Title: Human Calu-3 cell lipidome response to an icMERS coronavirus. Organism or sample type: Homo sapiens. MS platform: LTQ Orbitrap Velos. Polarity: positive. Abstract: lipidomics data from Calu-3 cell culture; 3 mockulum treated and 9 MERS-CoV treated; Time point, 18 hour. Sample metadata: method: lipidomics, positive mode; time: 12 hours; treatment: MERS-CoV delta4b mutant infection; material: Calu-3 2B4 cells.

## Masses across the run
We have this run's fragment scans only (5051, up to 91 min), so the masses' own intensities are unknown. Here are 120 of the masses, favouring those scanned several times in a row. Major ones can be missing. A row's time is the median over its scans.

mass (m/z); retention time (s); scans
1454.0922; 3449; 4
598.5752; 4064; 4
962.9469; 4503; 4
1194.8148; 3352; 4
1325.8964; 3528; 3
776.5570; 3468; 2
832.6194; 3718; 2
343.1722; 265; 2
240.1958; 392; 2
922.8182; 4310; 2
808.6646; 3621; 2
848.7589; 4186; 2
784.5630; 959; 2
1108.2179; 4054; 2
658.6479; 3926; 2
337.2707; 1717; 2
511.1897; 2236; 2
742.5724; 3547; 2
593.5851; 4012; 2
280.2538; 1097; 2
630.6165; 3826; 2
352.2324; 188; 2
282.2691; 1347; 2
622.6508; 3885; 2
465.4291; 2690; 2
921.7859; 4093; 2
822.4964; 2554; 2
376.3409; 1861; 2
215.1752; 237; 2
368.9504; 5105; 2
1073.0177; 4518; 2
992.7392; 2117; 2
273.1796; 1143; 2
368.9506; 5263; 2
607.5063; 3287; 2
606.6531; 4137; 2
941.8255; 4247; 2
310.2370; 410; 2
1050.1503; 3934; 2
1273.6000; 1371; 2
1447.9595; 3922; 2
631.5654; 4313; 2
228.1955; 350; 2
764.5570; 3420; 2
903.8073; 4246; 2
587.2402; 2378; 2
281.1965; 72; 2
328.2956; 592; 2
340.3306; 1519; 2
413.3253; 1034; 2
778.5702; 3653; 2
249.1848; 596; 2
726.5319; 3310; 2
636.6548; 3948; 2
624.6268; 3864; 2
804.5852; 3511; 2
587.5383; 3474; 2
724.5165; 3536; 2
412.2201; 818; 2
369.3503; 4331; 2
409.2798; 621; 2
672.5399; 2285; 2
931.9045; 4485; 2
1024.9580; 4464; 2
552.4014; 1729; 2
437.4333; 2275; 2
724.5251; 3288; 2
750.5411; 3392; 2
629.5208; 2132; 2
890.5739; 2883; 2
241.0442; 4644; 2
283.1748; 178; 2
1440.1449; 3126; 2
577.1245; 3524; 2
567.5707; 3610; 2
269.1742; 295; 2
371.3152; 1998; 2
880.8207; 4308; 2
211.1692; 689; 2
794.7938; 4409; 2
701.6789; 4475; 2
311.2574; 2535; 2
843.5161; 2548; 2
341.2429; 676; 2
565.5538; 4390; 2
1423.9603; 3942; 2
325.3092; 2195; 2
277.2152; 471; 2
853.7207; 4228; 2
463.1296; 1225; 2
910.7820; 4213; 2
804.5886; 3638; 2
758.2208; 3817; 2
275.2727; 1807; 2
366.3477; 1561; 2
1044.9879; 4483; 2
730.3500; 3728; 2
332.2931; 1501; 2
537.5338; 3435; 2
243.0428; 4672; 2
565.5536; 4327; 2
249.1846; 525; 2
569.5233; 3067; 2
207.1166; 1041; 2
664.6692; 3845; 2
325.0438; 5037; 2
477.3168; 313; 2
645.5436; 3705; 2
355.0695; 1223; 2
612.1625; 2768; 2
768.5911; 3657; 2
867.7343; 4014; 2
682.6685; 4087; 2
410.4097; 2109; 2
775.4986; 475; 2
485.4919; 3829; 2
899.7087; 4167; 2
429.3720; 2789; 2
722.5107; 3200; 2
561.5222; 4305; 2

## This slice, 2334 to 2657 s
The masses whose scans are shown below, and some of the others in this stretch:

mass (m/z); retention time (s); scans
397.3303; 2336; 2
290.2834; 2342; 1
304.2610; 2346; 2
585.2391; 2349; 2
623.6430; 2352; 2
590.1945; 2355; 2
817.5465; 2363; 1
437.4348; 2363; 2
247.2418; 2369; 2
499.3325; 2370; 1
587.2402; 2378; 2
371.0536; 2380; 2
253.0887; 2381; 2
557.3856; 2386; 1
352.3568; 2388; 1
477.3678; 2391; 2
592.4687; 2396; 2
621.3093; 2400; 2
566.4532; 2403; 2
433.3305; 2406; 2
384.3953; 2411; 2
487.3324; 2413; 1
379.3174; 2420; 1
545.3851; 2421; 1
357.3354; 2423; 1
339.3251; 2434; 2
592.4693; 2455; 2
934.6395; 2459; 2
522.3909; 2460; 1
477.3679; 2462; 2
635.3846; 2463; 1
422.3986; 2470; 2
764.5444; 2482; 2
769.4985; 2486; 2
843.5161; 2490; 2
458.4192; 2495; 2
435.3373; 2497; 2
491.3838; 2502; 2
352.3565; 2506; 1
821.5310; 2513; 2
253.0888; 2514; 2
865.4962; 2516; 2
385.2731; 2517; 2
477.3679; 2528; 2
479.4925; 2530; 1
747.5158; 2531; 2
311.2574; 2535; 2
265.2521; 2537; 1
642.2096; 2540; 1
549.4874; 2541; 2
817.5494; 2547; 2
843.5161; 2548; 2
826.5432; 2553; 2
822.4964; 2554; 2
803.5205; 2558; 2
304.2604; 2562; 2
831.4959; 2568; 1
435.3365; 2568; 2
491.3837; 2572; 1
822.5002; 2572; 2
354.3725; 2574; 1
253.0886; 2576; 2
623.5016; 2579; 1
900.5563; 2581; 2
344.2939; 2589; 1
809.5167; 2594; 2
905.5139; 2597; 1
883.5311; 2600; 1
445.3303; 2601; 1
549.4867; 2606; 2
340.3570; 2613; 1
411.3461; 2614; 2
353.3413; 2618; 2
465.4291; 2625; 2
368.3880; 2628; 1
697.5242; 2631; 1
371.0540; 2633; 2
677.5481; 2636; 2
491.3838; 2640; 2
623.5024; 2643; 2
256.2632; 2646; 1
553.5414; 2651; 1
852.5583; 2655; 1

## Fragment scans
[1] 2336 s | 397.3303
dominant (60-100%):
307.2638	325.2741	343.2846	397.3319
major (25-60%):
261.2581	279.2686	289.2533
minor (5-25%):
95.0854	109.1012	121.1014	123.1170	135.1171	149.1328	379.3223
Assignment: The ion is C24H45O4+. (p = 0.95).
Structure candidates for C24H44O4 [M+H]+, most likely first:
  1,6-dioxacyclohexacosane-7,26-dione, O=C1CCCCCCCCCCCCCCCCCCC(=O)OCCCCO1 (0.11)
  something else (0.89)
Fragment ions:
  m/z 95.0854 C7H11+
  m/z 109.1012 C8H13+
  m/z 121.1014 C9H13+
  m/z 123.1170 C9H15+
  m/z 135.1171 C10H15+
  m/z 149.1328 C11H17+
  m/z 261.2581 C19H33+
  m/z 279.2686 C19H35O+
  m/z 307.2638 C20H35O2+ (loss of C4H10O2)
  m/z 325.2741 C20H37O3+ (loss of C4H8O)
  m/z 343.2846 C20H39O4+ (loss of C4H6)
  m/z 379.3223 C24H43O3+ (loss of H2O)
  m/z 397.3319 C24H45O4+ (precursor)

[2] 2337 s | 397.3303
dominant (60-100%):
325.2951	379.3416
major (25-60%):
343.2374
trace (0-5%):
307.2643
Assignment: Best ion formula, uncertain: C24H45O4+. A better scan would help confirm this. Much of the strong signal is not assigned to this ion.

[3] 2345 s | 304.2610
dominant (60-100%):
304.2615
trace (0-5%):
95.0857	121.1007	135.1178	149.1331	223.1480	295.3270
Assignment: Tentatively the lipid FA 18:1 amide (C18H35NO, [M+Na]+). This ion alone may not settle the call. (p = 0.56).
Fragment ions:
  m/z 95.0857 C7H11+
  m/z 121.1007 C9H13+
  m/z 135.1178 C10H15+
  m/z 149.1331 C11H17+
  m/z 304.2615 C18H35NNaO+ (precursor)

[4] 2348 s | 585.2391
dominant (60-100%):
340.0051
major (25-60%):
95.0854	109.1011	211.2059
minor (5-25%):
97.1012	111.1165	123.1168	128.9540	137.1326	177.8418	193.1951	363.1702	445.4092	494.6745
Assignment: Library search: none. No confident formula. By mass alone: 137.1326 C10H17+, 123.1168 C9H15+, 111.1165 C8H15+, 109.1011 C8H13+, 97.1012 C7H13+, 95.0854 C7H11+.

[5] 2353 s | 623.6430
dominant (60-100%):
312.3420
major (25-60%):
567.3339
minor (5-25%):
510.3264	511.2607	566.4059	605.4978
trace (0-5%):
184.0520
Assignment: The ion is C40H83N2O2+. A better scan would help confirm this. Much of the strong signal is not assigned to this ion.

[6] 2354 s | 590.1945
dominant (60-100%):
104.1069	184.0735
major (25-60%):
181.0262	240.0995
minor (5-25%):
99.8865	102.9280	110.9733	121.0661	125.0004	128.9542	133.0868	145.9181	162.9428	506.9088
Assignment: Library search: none. No confident formula. By mass alone: 133.0868 C6H13O3+, 104.1069 C5H14NO+.

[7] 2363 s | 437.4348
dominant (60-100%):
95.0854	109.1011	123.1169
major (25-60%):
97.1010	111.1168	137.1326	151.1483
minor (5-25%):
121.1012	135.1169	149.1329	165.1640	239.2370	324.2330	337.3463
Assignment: Ion C29H57O2+, likely [M+H]+ of C29H56O2; structure open. (p = 0.84).
Fragment ions:
  m/z 95.0854 C7H11+
  m/z 97.1010 C7H13+
  m/z 109.1011 C8H13+
  m/z 111.1168 C8H15+
  m/z 121.1012 C9H13+
  m/z 123.1169 C9H15+
  m/z 135.1169 C10H15+
  m/z 137.1326 C10H17+
  m/z 149.1329 C11H17+
  m/z 151.1483 C11H19+
  m/z 165.1640 C12H21+
  m/z 239.2370 C16H31O+
  m/z 337.3463 C23H45O+

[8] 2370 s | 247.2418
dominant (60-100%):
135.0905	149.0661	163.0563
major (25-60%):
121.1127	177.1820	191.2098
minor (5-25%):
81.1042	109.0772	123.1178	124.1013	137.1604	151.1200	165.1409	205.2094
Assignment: The ion is C18H31+. A better scan would help confirm this. Much of the strong signal is not assigned to this ion.

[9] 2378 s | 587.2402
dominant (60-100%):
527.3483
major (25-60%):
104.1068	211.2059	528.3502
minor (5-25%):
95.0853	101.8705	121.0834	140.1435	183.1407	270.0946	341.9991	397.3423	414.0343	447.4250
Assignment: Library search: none. No confident formula. By mass alone: 140.1435 C9H18N+, 104.1068 C5H14NO+, 95.0853 C7H11+.

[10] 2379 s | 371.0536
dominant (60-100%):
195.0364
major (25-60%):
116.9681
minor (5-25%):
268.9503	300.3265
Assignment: Reads as metal adduct ion. (p = 0.78)

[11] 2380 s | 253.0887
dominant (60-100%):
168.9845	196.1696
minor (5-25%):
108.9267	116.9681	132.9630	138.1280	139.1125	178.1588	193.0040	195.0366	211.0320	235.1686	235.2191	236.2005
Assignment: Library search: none. No confident formula. By mass alone: 139.1125 C9H15O+.

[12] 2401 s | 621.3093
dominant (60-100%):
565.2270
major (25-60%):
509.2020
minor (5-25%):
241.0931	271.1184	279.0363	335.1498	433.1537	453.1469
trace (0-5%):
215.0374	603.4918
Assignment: The ion is C33H51O7P2+. A better scan would help confirm this. Much of the strong signal is not assigned to this ion.

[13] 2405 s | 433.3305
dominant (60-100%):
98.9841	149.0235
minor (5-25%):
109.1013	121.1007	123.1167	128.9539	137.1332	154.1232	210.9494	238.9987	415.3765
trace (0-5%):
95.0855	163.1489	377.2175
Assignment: Best ion formula, uncertain: C27H45O4+.

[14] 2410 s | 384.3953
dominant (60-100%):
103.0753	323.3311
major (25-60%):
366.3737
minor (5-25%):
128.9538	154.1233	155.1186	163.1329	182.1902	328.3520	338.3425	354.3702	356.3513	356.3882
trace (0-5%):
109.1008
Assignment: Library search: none. No confident formula. By mass alone: 163.1329 C8H19O3+, 155.1186 C8H15N2O+, 154.1233 C9H16NO+, 103.0753 C5H11O2+.

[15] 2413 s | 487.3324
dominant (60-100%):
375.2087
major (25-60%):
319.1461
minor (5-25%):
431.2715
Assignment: Ion C30H48O3P+, likely [M+H]+ of C30H47O3P; structure open. (p = 0.98). Class: Benzene and substituted derivatives.
Structure candidates for C30H47O3P [M+H]+, most likely first:
  CCP(=O)(Oc1ccc(C(C)(C)C)cc1C(C)(C)C)Oc1ccc(C(C)(C)C)cc1C(C)(C)C (in silico) (0.08)
  bis(2,4-ditert-butyl-6-methylphenyl) hydrogen phosphite, Cc1cc(C(C)(C)C)cc(C(C)(C)C)c1OP(O)Oc1c(C)cc(C(C)(C)C)cc1C(C)(C)C (0.06)
  bis(2,4-ditert-butylphenyl) ethyl phosphite, CCOP(Oc1ccc(C(C)(C)C)cc1C(C)(C)C)Oc1ccc(C(C)(C)C)cc1C(C)(C)C (0.04)
  bis(2,6-ditert-butyl-4-methylphenyl) hydrogen phosphite, Cc1cc(C(C)(C)C)c(OP(O)Oc2c(C(C)(C)C)cc(C)cc2C(C)(C)C)c(C(C)(C)C)c1 (0.04)
  something else (0.78)
Fragment ions:
  m/z 319.1461 C18H24O3P+
  m/z 375.2087 C22H32O3P+
  m/z 431.2715 C26H40O3P+ (loss of C4H8)

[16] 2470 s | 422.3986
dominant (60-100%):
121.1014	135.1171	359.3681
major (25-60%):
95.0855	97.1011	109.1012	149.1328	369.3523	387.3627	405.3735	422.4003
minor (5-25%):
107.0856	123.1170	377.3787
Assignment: Best ion formula, uncertain: C27H52NO2+. (p = 0.89).
Fragment ions:
  m/z 95.0855 C7H11+
  m/z 97.1011 C7H13+
  m/z 107.0856 C8H11+
  m/z 109.1012 C8H13+
  m/z 121.1014 C9H13+
  m/z 123.1170 C9H15+
  m/z 135.1171 C10H15+
  m/z 149.1328 C11H17+
  m/z 359.3681 C26H47+ (loss of CH5NO2)
  m/z 369.3523 C27H45+ (loss of 2 H2O + NH3)
  m/z 377.3787 C26H49O+ (loss of CH3NO)
  m/z 387.3627 C27H47O+ (loss of H2O + NH3)
  m/z 405.3735 C27H49O2+ (loss of NH3)
  m/z 422.4003 C27H52NO2+ (precursor)

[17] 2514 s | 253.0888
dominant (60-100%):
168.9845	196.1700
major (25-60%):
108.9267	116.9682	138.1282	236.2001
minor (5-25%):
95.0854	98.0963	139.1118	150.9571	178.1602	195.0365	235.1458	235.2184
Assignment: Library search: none. No confident formula. By mass alone: 139.1118 C9H15O+, 95.0854 C7H11+.

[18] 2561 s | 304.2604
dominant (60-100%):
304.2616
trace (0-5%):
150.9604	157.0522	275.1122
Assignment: The ion is C18H35NNaO+. This ion alone may not settle the call.

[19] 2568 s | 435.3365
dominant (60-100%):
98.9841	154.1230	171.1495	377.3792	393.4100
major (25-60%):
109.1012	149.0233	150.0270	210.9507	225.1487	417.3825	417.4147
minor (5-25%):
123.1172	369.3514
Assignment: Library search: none. No confident formula. By mass alone: 171.1495 C9H19N2O+, 154.1230 C9H16NO+, 123.1172 C9H15+, 109.1012 C8H13+.

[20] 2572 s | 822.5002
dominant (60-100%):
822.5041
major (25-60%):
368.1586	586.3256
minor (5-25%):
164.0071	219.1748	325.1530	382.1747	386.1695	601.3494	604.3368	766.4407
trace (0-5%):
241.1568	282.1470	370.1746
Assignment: Ion C48H69N3NaO7+, likely [M+Na]+ of C48H69N3O7; structure open. (p = 0.89).
Structure candidates for C48H69N3O7 [M+Na]+, most likely first:
  CC(C)(C)c1cc(Cn2c(=O)n(Cc3cc(C(C)(C)C)c(O)c(C(C)(C)C)c3)c(=O)n(Cc3cc(C(C)(C)C)c(O)c(C(C)(C)CO)c3)c2=O)cc(C(C)(C)C)c1O (in silico) (0.07)
  CC(C)(C)c1cc(Cn2c(=O)n(Cc3cc(C(C)(C)C)c(O)c(C(C)(C)C)c3)c(=O)n(C(O)c3cc(C(C)(C)C)c(O)c(C(C)(C)C)c3)c2=O)cc(C(C)(C)C)c1O (in silico) (0.04)
  CC(C)(C)c1cc(Cn2c(=O)n(Cc3cc(C(C)(C)C)c(O)c(C(C)(C)C)c3)c(=O)n(Cc3cc(C(C)(C)C)c(O)c(C(C)(C)C)c3O)c2=O)cc(C(C)(C)C)c1O (in silico) (0.04)
  something else (0.85)
Fragment ions:
  m/z 164.0071 C4H3N3NaO3+
  m/z 219.1748 C15H23O+
  m/z 241.1568 C15H22NaO+
  m/z 282.1470 C16H21NNaO2+
  m/z 325.1530 C17H22N2NaO3+
  m/z 368.1586 C18H23N3NaO4+
  m/z 370.1746 C18H25N3NaO4+
  m/z 382.1747 C19H25N3NaO4+
  m/z 386.1695 C18H25N3NaO5+
  m/z 586.3256 C33H45N3NaO5+
  m/z 604.3368 C33H47N3NaO6+
  m/z 766.4407 C44H61N3NaO7+ (loss of C4H8)
  m/z 822.5041 C48H69N3NaO7+ (precursor)

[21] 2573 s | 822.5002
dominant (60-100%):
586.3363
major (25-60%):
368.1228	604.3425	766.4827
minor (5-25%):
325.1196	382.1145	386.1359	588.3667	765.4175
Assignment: Ion C48H69N3NaO7+, likely [M+Na]+ of C48H69N3O7; structure open. A better scan would help confirm this. (p = 0.83).
Structure candidates for C48H69N3O7 [M+Na]+, most likely first:
  CC(C)(C)c1cc(Cn2c(=O)n(Cc3cc(C(C)(C)C)c(O)c(C(C)(C)C)c3)c(=O)n(Cc3cc(C(C)(C)C)c(O)c(C(C)(C)CO)c3)c2=O)cc(C(C)(C)C)c1O (in silico) (0.05)
  CC(C)(C)c1cc(Cn2c(=O)n(Cc3cc(C(C)(C)C)c(O)c(C(C)(C)C)c3)c(=O)n(C(O)c3cc(C(C)(C)C)c(O)c(C(C)(C)C)c3)c2=O)cc(C(C)(C)C)c1O (in silico) (0.03)
  CC(C)(C)c1cc(Cn2c(=O)n(Cc3cc(C(C)(C)C)c(O)c(C(C)(C)C)c3)c(=O)n(Cc3cc(C(C)(C)C)c(O)c(C(C)(C)C)c3O)c2=O)cc(C(C)(C)C)c1O (in silico) (0.03)
  something else (0.89)
Fragment ions:
  m/z 368.1228 C17H19N3NaO5+
  m/z 382.1145 C18H19N2NaO6+•
  m/z 604.3425 C38H47NNaO4+
  m/z 766.4827 C47H64N3O6+

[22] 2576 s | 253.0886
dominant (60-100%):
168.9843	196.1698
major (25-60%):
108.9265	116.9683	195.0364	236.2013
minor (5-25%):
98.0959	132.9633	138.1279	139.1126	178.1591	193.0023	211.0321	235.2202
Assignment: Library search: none. No confident formula. By mass alone: 139.1126 C9H15O+.

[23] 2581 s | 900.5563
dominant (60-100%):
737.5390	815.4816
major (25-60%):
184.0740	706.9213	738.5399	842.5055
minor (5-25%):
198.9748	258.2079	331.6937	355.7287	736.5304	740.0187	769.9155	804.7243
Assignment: Best ion formula, uncertain: C47H83NO13P+. This ion alone may not settle the call.

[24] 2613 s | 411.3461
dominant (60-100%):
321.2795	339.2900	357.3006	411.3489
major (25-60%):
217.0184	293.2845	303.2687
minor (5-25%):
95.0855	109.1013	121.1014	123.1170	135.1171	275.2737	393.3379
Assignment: Best ion formula, uncertain: C25H47O4+. (p = 0.74).
Fragment ions:
  m/z 95.0855 C7H11+
  m/z 109.1013 C8H13+
  m/z 121.1014 C9H13+
  m/z 123.1170 C9H15+
  m/z 135.1171 C10H15+
  m/z 275.2737 C20H35+
  m/z 293.2845 C20H37O+
  m/z 321.2795 C21H37O2+ (loss of C4H10O2)
  m/z 339.2900 C21H39O3+ (loss of C4H8O)
  m/z 357.3006 C21H41O4+ (loss of C4H6)
  m/z 393.3379 C25H45O3+ (loss of H2O)
  m/z 411.3489 C25H47O4+ (precursor)

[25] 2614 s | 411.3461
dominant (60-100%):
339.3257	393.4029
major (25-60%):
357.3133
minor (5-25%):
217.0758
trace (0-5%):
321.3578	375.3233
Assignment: Best ion formula, uncertain: C25H47O4+. A better scan would help confirm this.

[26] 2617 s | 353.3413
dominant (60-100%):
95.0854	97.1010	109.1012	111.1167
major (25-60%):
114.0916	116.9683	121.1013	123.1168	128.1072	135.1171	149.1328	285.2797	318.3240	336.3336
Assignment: Ion C23H45O2+, likely [M+H]+ of C23H44O2; structure open. (p = 0.81).
Fragment ions:
  m/z 95.0854 C7H11+
  m/z 97.1010 C7H13+
  m/z 109.1012 C8H13+
  m/z 111.1167 C8H15+
  m/z 121.1013 C9H13+
  m/z 123.1168 C9H15+
  m/z 135.1171 C10H15+
  m/z 149.1328 C11H17+
  m/z 285.2797 C18H37O2+ (loss of C5H8)

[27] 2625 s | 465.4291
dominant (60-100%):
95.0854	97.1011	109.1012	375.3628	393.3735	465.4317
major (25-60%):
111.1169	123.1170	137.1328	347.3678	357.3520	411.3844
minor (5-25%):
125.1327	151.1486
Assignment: Best ion formula, uncertain: C30H57O3+. (p = 0.58).
Fragment ions:
  m/z 95.0854 C7H11+
  m/z 97.1011 C7H13+
  m/z 109.1012 C8H13+
  m/z 111.1169 C8H15+
  m/z 123.1170 C9H15+
  m/z 125.1327 C9H17+
  m/z 137.1328 C10H17+
  m/z 151.1486 C11H19+
  m/z 347.3678 C25H47+
  m/z 375.3628 C26H47O+ (loss of C4H10O2)
  m/z 393.3735 C26H49O2+ (loss of C4H8O)
  m/z 411.3844 C26H51O3+ (loss of C4H6)
  m/z 465.4317 C30H57O3+ (precursor)

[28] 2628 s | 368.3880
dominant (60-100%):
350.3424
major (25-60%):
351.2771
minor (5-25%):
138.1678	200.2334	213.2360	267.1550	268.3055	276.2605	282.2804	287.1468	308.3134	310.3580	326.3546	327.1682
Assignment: Best ion formula, uncertain: C24H50NO+. A better scan would help confirm this.

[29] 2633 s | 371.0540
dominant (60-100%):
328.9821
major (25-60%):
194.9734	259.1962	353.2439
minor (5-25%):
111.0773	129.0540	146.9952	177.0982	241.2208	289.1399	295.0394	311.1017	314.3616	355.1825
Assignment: Reads as metal adduct ion. A better scan would help confirm this. (p = 0.76)

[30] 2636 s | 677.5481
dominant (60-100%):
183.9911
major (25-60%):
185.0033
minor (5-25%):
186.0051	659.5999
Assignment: Reads as inorganic or metal-containing ion. A better scan would help confirm this. (p = 0.78)

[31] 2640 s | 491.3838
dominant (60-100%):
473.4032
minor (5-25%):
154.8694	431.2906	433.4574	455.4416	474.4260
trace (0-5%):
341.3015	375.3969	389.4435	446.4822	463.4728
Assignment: Best ion formula, uncertain: C29H51N2O4+. A better scan would help confirm this. Much of the strong signal is not assigned to this ion.

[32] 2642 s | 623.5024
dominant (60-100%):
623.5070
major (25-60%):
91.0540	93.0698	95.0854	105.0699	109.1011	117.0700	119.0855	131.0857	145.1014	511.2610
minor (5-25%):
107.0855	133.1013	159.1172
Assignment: Ion C41H67O4+, likely [M+H-H2O]+ of C41H68O5; structure open. (p = 0.94). Class: Glycerolipids.
Fragment ions:
  m/z 91.0540 C7H7+
  m/z 93.0698 C7H9+
  m/z 95.0854 C7H11+
  m/z 105.0699 C8H9+
  m/z 107.0855 C8H11+
  m/z 109.1011 C8H13+
  m/z 117.0700 C9H9+
  m/z 119.0855 C9H11+
  m/z 131.0857 C10H11+
  m/z 133.1013 C10H13+
  m/z 145.1014 C11H13+
  m/z 159.1172 C12H15+
  m/z 623.5070 C41H67O4+ (precursor)

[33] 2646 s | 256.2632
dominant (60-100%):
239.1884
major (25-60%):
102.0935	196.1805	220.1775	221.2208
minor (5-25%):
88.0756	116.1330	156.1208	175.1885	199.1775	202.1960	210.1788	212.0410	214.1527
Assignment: Best ion formula, uncertain: C16H34NO+. A better scan would help confirm this. Much of the strong signal is not assigned to this ion.

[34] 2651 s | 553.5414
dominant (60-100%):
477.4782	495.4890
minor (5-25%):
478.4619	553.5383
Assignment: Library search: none. Tentative formulas, best first: C33H69N4O2+, score 0.18.

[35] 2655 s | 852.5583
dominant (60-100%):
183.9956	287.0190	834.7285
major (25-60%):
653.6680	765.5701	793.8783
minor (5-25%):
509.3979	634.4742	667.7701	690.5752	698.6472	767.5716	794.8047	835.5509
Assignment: Best ion formula, uncertain: C43H83NO13P+. This ion alone may not settle the call.

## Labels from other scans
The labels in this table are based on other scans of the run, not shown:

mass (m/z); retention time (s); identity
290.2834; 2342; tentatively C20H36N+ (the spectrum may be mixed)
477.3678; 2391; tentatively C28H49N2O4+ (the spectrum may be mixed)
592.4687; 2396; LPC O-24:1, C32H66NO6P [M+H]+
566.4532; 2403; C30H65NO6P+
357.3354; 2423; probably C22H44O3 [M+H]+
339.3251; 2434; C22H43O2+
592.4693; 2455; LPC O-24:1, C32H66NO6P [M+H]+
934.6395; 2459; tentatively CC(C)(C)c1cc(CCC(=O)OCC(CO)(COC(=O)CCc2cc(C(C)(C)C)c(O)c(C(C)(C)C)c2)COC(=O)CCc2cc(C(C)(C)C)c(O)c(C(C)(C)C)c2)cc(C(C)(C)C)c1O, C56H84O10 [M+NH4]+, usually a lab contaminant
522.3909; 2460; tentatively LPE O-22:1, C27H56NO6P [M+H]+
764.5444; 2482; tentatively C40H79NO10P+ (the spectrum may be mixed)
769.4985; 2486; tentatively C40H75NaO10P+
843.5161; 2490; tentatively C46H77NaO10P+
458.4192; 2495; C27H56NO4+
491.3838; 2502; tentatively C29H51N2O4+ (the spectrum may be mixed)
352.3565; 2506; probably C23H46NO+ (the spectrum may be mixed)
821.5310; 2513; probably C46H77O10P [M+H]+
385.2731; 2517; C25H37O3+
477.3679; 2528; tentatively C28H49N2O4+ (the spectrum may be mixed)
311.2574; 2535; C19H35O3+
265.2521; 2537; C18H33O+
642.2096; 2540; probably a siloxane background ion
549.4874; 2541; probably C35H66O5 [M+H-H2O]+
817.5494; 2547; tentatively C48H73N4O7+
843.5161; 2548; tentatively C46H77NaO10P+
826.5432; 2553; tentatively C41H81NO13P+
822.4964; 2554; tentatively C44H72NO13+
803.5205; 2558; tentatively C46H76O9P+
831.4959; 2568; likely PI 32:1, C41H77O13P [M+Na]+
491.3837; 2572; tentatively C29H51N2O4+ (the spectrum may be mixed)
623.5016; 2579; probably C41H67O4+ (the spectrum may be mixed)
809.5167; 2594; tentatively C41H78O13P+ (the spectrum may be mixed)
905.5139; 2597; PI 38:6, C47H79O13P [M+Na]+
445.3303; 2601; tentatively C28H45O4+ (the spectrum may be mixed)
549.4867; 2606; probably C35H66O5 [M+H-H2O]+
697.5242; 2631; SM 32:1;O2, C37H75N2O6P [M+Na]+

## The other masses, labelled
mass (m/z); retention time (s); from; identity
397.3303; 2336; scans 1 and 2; C24H45O4+
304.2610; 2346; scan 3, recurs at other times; tentatively FA 18:1 amide, C18H35NO [M+Na]+, usually a lab contaminant (perhaps background, or a peak's tail)
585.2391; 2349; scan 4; unknown
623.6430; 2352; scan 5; probably C40H83N2O2+ (the spectrum may be mixed)
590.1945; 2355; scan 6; unknown
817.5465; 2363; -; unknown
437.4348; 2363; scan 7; probably C29H56O2 [M+H]+
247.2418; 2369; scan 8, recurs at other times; probably C18H31+ (the spectrum may be mixed) (perhaps background, or a peak's tail)
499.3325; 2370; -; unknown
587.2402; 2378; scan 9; unknown
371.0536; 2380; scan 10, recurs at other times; probably a metal adduct ion (perhaps background, or a peak's tail)
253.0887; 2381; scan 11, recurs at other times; unknown (perhaps background, or a peak's tail)
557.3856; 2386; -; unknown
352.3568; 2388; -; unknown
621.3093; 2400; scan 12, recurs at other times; probably C33H51O7P2+ (the spectrum may be mixed) (perhaps background, or a peak's tail)
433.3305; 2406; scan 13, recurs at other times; tentatively C27H45O4+ (perhaps background, or a peak's tail)
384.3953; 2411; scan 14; unknown
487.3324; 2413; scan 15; probably C30H47O3P [M+H]+
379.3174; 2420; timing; probably [M+Na]+ of the molecule that gives 357.3354 (C22H44O3)
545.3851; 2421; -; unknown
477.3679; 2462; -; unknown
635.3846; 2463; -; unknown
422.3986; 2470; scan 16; tentatively C27H52NO2+
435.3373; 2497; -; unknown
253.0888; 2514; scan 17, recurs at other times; unknown (perhaps background, or a peak's tail)
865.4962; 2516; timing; probably [M+2Na-H]+ of the molecule that gives 821.5310 (C46H77O10P)
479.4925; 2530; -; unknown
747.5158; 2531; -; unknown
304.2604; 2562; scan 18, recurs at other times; probably C18H35NNaO+ (perhaps background, or a peak's tail)
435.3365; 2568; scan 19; unknown
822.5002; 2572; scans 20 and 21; probably C48H69N3O7 [M+Na]+
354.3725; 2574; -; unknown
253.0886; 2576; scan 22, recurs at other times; unknown (perhaps background, or a peak's tail)
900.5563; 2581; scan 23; tentatively C47H83NO13P+
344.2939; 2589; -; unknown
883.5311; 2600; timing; probably [M+H]+ of the molecule that gives 905.5139 (PI 38:6)
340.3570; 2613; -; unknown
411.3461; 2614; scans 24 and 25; tentatively C25H47O4+
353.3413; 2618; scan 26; probably C23H44O2 [M+H]+
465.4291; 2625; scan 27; tentatively C30H57O3+
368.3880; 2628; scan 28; tentatively C24H50NO+
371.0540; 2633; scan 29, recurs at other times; probably a metal adduct ion (perhaps background, or a peak's tail)
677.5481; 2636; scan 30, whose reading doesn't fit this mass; unknown
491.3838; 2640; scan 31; tentatively C29H51N2O4+ (the spectrum may be mixed)
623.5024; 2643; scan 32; probably C41H68O5 [M+H-H2O]+
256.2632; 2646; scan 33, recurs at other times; tentatively C16H34NO+ (the spectrum may be mixed) (perhaps background, or a peak's tail)
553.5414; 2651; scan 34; unknown
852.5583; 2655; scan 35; tentatively C43H83NO13P+

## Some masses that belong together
- At 2423 s, 2 masses probably come from one molecule, C22H44O3: 357.3354 [M+H]+ and 379.3174 [M+Na]+.
- At 2513 s, 2 masses probably come from one molecule, C46H77O10P: 821.5310 [M+H]+ and 865.4962 [M+2Na-H]+.
- At 2597 s, 2 masses probably come from one molecule, PI 38:6 (C47H79O13P): 905.5139 [M+Na]+ and 883.5311 [M+H]+.